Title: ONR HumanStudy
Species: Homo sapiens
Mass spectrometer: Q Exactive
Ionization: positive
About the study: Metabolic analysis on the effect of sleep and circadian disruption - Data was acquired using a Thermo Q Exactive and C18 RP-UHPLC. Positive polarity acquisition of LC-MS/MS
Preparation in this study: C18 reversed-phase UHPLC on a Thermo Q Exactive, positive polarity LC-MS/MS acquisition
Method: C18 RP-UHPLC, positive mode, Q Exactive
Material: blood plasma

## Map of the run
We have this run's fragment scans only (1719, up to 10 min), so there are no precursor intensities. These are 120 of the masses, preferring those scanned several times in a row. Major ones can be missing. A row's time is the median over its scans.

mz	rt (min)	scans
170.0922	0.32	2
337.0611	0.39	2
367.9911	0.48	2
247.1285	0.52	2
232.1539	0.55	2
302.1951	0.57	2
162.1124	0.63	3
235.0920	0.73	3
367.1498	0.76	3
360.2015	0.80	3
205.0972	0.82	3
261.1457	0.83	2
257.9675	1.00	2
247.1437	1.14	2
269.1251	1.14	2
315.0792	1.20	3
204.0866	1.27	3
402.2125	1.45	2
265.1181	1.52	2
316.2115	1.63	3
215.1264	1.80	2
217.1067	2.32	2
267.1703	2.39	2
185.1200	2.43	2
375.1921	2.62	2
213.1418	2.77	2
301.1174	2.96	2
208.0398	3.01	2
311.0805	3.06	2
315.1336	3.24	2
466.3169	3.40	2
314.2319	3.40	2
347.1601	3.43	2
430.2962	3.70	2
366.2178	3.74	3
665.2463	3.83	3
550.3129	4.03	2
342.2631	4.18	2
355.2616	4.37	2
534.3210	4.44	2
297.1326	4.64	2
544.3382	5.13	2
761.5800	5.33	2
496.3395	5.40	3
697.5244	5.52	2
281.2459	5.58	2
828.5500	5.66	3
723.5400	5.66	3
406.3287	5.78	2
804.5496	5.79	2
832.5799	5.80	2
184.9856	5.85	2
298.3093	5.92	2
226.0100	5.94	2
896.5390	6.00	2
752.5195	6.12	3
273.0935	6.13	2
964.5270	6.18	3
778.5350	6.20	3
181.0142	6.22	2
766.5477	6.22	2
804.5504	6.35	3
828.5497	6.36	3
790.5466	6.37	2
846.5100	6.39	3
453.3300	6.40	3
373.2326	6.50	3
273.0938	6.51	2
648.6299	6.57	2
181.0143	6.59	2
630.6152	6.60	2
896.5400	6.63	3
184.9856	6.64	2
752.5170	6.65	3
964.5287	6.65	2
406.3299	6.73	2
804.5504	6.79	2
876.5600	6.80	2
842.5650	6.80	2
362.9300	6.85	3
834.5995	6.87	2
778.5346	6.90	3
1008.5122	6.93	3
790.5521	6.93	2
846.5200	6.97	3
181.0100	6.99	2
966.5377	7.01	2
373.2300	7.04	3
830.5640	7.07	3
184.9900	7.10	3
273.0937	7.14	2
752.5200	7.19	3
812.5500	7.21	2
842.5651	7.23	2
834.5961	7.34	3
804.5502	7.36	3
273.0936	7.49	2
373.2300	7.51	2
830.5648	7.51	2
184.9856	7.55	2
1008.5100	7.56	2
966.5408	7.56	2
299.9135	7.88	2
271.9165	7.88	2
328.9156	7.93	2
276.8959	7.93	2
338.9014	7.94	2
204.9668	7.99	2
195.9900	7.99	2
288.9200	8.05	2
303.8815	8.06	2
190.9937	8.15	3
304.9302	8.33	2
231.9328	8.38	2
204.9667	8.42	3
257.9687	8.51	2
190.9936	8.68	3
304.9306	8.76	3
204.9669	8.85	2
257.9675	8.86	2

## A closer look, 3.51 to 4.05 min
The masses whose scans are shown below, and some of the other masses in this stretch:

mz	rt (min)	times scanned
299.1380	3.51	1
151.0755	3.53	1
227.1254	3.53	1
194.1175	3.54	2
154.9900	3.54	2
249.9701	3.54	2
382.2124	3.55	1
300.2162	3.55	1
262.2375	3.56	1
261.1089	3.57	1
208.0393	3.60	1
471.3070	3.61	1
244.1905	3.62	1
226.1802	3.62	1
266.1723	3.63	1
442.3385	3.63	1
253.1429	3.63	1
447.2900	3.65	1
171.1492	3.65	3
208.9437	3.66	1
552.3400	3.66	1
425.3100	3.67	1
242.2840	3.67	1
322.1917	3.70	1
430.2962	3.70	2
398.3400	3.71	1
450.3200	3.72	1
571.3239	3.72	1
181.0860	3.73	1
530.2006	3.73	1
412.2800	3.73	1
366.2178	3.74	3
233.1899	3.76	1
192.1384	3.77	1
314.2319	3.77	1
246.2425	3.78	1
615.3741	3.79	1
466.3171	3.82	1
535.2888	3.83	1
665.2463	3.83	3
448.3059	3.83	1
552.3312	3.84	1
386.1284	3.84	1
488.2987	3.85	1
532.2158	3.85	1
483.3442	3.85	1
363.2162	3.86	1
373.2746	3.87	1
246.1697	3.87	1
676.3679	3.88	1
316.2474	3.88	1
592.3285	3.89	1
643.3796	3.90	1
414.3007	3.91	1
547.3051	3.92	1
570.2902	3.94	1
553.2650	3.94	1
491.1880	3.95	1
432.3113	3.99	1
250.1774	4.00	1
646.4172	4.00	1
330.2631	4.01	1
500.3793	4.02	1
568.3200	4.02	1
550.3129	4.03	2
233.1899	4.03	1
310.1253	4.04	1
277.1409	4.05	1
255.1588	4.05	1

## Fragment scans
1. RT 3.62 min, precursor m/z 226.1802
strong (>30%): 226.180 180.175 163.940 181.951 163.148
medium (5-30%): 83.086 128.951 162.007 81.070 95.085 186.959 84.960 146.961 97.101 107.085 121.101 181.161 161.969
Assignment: Composition C13H24NO2+; not identified further. A better scan would help confirm this.

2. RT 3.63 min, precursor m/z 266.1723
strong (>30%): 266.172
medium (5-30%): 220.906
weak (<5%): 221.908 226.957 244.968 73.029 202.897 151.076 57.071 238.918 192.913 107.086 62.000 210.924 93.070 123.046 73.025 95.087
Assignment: Composition C13H25NNaO3+; not identified further. This ion alone may not settle the call.

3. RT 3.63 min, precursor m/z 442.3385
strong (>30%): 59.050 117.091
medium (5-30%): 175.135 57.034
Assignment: Composition C21H48NO8+; not identified further.
Peak assignments:
- 57.034 C3H5O+
- 59.050 C3H7O+
- 117.091 C6H13O2+
- 175.135 C12H17N+•

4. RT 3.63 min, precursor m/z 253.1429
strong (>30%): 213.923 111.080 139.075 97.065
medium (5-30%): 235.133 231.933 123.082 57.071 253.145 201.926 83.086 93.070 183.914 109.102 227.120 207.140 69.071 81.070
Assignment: C14H21O4+; most likely C14H20O4 as [M+H]+. No structure assigned.
Peak assignments:
- 57.071 C4H9+ loss of C10H12O4
- 69.071 C5H9+ loss of C9H12O4
- 81.070 C6H9+ loss of C8H12O4
- 83.086 C6H11+ loss of C8H10O4
- 93.070 C7H9+ loss of C7H12O4
- 97.065 C6H9O+ loss of C8H12O3
- 109.102 C8H13+ loss of C6H8O4
- 111.080 C7H11O+ loss of C7H10O3
- 139.075 C8H11O2+ loss of C6H10O2
- 235.133 C14H19O3+ loss of H2O
- 253.145 precursor

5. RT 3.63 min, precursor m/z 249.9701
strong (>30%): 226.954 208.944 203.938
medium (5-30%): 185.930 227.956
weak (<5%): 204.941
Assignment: Likely inorganic or metal-containing ion.

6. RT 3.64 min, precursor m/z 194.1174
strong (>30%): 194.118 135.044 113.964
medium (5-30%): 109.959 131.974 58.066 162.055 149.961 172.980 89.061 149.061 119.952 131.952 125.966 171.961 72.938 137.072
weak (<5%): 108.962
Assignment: Tentative composition C11H16NO2+.

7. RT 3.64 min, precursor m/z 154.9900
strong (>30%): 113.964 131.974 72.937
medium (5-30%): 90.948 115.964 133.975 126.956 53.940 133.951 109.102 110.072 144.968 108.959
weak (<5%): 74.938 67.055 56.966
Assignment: Likely inorganic or metal-containing ion. A better scan would help confirm this.

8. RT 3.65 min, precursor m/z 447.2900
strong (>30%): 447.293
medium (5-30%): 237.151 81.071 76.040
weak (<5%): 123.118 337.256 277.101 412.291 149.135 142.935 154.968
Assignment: Tentative composition C21H44NaO8+. This ion alone may not settle the call.

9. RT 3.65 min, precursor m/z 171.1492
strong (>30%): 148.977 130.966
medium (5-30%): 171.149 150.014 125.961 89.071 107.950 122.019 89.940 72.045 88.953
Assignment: Tentative composition C9H19N2O+. Much of the strong signal is not assigned to this ion.

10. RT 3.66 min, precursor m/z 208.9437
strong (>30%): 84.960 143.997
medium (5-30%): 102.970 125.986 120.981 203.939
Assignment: Likely inorganic or metal-containing ion.

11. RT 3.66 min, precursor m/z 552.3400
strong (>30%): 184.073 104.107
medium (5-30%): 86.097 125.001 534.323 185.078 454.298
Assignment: Fragments with one fitting formula: 104.107 C5H14NO+, 86.097 C5H12N+. Possible markers: 104.107 (choline). No confident formula. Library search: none.

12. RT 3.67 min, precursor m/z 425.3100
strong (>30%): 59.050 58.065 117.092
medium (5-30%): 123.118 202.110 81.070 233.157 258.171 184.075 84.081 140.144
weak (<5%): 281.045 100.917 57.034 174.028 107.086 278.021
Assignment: [M+H]+ of C21H44O8, probably PPG (7), CC(O)COC(C)COC(C)COC(C)COC(C)COC(C)COC(C)CO.

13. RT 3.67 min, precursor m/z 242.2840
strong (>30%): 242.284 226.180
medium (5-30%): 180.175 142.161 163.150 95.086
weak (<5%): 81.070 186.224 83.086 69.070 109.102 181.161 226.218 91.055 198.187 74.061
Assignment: Composition C16H36N+; not identified further. A better scan would help confirm this.

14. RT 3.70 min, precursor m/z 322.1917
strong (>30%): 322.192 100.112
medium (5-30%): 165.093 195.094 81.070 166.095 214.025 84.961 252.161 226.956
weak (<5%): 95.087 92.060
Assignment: Tentative composition C20H24N3O+. A better scan would help confirm this.

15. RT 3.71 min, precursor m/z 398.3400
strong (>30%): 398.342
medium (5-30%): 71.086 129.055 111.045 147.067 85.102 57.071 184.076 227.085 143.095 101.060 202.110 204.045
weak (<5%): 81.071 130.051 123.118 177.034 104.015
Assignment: Fragments with one fitting formula: 130.051 C5H8NO3+, 123.118 C9H15+, 101.060 C5H9O2+, 85.102 C6H13+, 81.071 C6H9+, 71.086 C5H11+, 57.071 C4H9+. No confident formula. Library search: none.

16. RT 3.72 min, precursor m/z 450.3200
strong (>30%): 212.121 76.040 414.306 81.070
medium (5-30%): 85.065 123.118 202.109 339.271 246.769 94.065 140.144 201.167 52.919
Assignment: Composition C26H44NO5+; not identified further. A better scan would help confirm this.

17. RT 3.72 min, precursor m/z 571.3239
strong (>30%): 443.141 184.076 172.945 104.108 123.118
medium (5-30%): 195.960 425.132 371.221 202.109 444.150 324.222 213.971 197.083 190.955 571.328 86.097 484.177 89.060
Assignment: Fragments with one fitting formula: 89.060 C4H9O2+, 86.097 C5H12N+. No confident formula. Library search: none.

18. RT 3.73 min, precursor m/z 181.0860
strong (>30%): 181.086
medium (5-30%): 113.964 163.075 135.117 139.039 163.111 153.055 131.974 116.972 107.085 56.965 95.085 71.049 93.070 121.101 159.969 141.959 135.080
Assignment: Composition C10H13O3+; not identified further.

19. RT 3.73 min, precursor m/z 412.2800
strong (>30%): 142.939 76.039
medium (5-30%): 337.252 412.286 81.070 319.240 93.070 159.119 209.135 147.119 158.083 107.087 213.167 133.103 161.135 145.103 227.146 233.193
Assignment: Fragments with one fitting formula: 93.070 C7H9+, 81.070 C6H9+, 76.039 C2H6NO2+. No confident formula. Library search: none.

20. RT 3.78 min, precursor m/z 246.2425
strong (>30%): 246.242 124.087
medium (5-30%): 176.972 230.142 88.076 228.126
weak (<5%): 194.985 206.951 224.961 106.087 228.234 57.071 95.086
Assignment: Tentative composition C14H32NO2+.

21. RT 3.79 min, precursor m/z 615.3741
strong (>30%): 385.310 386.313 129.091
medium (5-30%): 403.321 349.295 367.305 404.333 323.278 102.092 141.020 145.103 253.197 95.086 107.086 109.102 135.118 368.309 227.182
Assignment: C32H55O11+; most likely C32H54O11 as [M+H]+. No structure assigned. Class: Steroids and steroid derivatives. A better scan would help confirm this.
Peak assignments:
- 95.086 C7H11+
- 107.086 C8H11+
- 109.102 C8H13+
- 129.091 C7H13O2+
- 135.118 C10H15+
- 349.295 C19H41O5+
- 385.310 C26H41O2+
- 403.321 C26H43O3+

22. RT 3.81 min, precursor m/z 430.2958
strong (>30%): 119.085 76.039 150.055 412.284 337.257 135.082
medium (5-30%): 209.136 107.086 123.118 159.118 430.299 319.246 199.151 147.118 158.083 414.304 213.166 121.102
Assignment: [M+H-2H2O]+ of C26H43NO6; probably glycocholic acid, CC(CCC(=O)NCC(=O)O)C1CCC2C3C(O)CC4CC(O)CCC4(C)C3CC(O)C12C or a near isomer. Class: Steroids and steroid derivatives.
Peak assignments:
- 76.039 C2H6NO2+
- 107.086 C8H11+
- 119.085 C9H11+
- 121.102 C9H13+
- 150.055 C8H8NO2+
- 412.284 C26H38NO3+ loss of H2O
- 430.299 precursor
Chance of each structure for C26H43NO6 [M+H-2H2O]+:
- glycocholic acid, CC(CCC(=O)NCC(=O)O)C1CCC2C3C(O)CC4CC(O)CCC4(C)C3CC(O)C12C 0.28
- glycohyocholic acid, CC(CCC(=O)NCC(=O)O)C1CCC2C3C(O)C(O)C4CC(O)CCC4(C)C3CCC12C 0.08
- CC(CCC(=O)NCC(=O)O)C1CCC2C3(O)CCC4CC(O)CCC4(C)C3CC(O)C12C 0.06
- something else 0.58

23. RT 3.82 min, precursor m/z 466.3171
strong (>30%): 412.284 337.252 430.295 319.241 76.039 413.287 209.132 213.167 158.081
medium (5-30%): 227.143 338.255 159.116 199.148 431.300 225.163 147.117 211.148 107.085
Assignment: [M+H]+, C26H43NO6, CC(CCC(=O)NCC(=O)O)C1CCC2C3C(O)CC4CC(O)CCC4(C)C3CC(O)C12C, glycocholic acid [level 2] Alternative with the same formula: glycohyocholic acid (CC(CCC(=O)NCC(=O)O)C1CCC2C3C(O)C(O)C4CC(O)CCC4(C)C3CCC12C).
Peak assignments:
- 76.039 C2H6NO2+
- 107.085 C8H11+
- 147.117 C11H15+
- 158.081 C7H12NO3+
- 159.116 C12H15+
- 199.148 C15H19+
- 209.132 C16H17+
- 211.148 C16H19+
- 225.163 C17H21+
- 227.143 C16H19O+
- 319.241 C24H31+
- 337.252 C24H33O+
- 412.284 C26H38NO3+ loss of 3 H2O
- 430.295 C26H40NO4+ loss of 2 H2O

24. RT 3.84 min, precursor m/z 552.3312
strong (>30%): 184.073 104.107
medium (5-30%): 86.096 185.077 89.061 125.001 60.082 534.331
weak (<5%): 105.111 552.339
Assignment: Tentatively the lipid LPC 18:2;O2 (C26H50NO9P, [M+H]+).
Peak assignments:
- 60.082 C3H10N+
- 86.096 C5H12N+
- 89.061 C4H9O2+
- 104.107 C5H14NO+
- 184.073 C5H15NO4P+

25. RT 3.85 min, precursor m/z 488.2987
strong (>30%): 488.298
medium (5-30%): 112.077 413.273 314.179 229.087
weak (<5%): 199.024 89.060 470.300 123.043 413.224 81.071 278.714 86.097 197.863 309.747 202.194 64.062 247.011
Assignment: Comes out with scan 23, and the two masses fit one molecule, C26H43NO6, as [M+H]+ there and [M+Na]+ here. The ion is then C26H43NNaO6+.

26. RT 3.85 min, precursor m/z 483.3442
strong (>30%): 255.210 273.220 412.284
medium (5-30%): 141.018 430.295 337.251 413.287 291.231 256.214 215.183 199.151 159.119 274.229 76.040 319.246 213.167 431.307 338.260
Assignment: Comes out with scan 23, and the two masses fit one molecule, C26H43NO6, as [M+H]+ there and [M+NH4]+ here. That would make the ion C26H47N2O6+.
Peak assignments:
- 76.040 C2H6NO2+
- 141.018 C6H5O4+
- 255.210 C19H27+
- 273.220 C19H29O+
- 291.231 C19H31O2+ loss of C7H16N2O4
- 319.246 C17H35O5+ loss of C9H12N2O
- 337.251 C24H33O+
- 412.284 C26H38NO3+
- 430.295 C26H40NO4+ loss of 2 H2O + NH3

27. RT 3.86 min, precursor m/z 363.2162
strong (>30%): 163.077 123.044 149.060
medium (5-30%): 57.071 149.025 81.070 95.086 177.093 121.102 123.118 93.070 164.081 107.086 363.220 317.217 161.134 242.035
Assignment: Composition C21H31O5+; not identified further.
Peak assignments:
- 57.071 C4H9+
- 81.070 C6H9+
- 93.070 C7H9+
- 95.086 C7H11+
- 107.086 C8H11+
- 121.102 C9H13+
- 123.044 C7H7O2+
- 123.118 C9H15+
- 149.060 C9H9O2+
- 363.220 precursor

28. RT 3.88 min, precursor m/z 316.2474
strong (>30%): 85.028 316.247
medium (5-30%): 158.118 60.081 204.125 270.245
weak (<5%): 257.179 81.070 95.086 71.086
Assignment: Composition C17H34NO4+; not identified further.
Peak assignments:
- 60.081 C3H10N+
- 71.086 C5H11+
- 81.070 C6H9+
- 85.028 C4H5O2+
- 95.086 C7H11+
- 158.118 C8H16NO2+ loss of C9H18O2
- 316.247 precursor

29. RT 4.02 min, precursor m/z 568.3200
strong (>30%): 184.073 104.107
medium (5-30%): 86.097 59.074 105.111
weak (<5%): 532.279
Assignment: Fragments with one fitting formula: 104.107 C5H14NO+, 86.097 C5H12N+. Possible markers: 104.107 (choline). No confident formula. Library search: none.

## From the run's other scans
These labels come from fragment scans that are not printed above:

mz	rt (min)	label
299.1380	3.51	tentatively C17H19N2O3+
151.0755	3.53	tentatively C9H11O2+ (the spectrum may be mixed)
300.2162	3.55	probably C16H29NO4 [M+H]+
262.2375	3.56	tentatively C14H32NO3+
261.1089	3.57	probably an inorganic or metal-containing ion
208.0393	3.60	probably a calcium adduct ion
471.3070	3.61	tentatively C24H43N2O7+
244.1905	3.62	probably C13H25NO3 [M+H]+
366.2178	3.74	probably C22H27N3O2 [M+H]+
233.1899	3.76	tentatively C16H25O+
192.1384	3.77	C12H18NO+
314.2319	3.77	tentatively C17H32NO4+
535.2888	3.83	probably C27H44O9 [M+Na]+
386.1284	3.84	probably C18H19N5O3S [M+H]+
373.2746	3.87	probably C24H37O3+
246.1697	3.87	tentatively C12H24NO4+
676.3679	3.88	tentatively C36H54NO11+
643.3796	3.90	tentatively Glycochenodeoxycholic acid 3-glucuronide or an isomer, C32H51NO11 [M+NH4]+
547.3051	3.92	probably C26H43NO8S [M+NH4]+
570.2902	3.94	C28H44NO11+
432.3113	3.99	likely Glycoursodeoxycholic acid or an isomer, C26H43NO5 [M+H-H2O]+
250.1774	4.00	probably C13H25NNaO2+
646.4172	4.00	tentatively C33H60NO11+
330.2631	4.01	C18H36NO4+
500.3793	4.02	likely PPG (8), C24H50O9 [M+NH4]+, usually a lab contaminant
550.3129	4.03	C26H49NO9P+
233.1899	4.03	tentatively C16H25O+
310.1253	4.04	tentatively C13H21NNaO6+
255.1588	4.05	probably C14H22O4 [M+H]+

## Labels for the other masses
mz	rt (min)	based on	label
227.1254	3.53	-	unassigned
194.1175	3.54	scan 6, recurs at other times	tentatively C11H16NO2+ (perhaps background, or a peak's tail)
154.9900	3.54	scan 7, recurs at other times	probably an inorganic or metal-containing ion (perhaps background, or a peak's tail)
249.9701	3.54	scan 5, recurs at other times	probably an inorganic or metal-containing ion (perhaps background, or a peak's tail)
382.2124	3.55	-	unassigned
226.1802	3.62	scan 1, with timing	probably [M+H-H2O]+ of the molecule that gives 244.1905 (C13H25NO3)
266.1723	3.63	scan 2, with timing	probably [M+Na]+ of the molecule that gives 244.1905 (C13H25NO3)
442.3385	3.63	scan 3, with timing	probably [M+NH4]+ of the molecule that gives 425.3100 (likely PPG (7)), usually a lab contaminant
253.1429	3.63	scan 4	probably C14H20O4 [M+H]+
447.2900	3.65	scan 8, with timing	probably [M+Na]+ of the molecule that gives 425.3100 (likely PPG (7)), usually a lab contaminant
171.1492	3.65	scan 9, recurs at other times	tentatively C9H19N2O+ (the spectrum may be mixed) (perhaps background, or a peak's tail)
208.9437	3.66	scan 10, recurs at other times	probably an inorganic or metal-containing ion (perhaps background, or a peak's tail)
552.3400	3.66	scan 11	unassigned
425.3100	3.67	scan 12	likely PPG (7), C21H44O8 [M+H]+, usually a lab contaminant
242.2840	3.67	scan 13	probably C16H36N+
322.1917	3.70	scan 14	tentatively C20H24N3O+
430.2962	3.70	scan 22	likely glycocholic acid or an isomer, C26H43NO6 [M+H-2H2O]+
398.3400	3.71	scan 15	unassigned
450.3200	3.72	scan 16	probably C26H44NO5+
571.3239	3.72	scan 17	unassigned
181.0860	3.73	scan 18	probably C10H13O3+
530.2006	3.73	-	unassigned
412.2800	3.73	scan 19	unassigned
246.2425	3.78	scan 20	tentatively C14H32NO2+
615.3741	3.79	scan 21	probably C32H54O11 [M+H]+
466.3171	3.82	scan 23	putatively glycocholic acid or an isomer, C26H43NO6 [M+H]+
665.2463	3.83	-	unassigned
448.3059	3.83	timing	probably [M+H-H2O]+ of the molecule that gives 466.3171 (putatively glycocholic acid or an isomer)
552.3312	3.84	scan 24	tentatively LPC 18:2;O2, C26H50NO9P [M+H]+
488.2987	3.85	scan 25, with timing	probably [M+Na]+ of the molecule that gives 466.3171 (putatively glycocholic acid or an isomer)
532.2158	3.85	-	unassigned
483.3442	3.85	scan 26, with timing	probably [M+NH4]+ of the molecule that gives 466.3171 (putatively glycocholic acid or an isomer)
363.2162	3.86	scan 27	C21H31O5+
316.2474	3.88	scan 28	C17H34NO4+
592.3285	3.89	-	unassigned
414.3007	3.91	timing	probably [M+H-2H2O]+ of the molecule that gives 432.3113 (likely Glycoursodeoxycholic acid or an isomer)
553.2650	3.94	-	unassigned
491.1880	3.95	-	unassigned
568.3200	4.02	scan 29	unassigned
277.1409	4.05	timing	probably [M+Na]+ of the molecule that gives 255.1588 (C14H22O4)

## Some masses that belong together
- At 3.62 min, 3 masses probably come from one molecule, C13H25NO3: 244.1905 [M+H]+, 266.1723 [M+Na]+ and 226.1802 [M+H-H2O]+.
- At 3.67 min, 3 masses probably come from one molecule, likely PPG (7) (C21H44O8), usually a lab contaminant: 425.3100 [M+H]+, 447.2900 [M+Na]+ and 442.3385 [M+NH4]+.
- At 3.82 min, 4 masses probably come from one molecule, putatively glycocholic acid or an isomer (C26H43NO6): 466.3171 [M+H]+, 488.2987 [M+Na]+, 483.3442 [M+NH4]+ and 448.3059 [M+H-H2O]+.
- At 3.99 min, 2 masses probably come from one molecule, likely Glycoursodeoxycholic acid or an isomer (C26H43NO5): 432.3113 [M+H-H2O]+ and 414.3007 [M+H-2H2O]+.
- At 4.05 min, 2 masses probably come from one molecule, C14H22O4: 255.1588 [M+H]+ and 277.1409 [M+Na]+.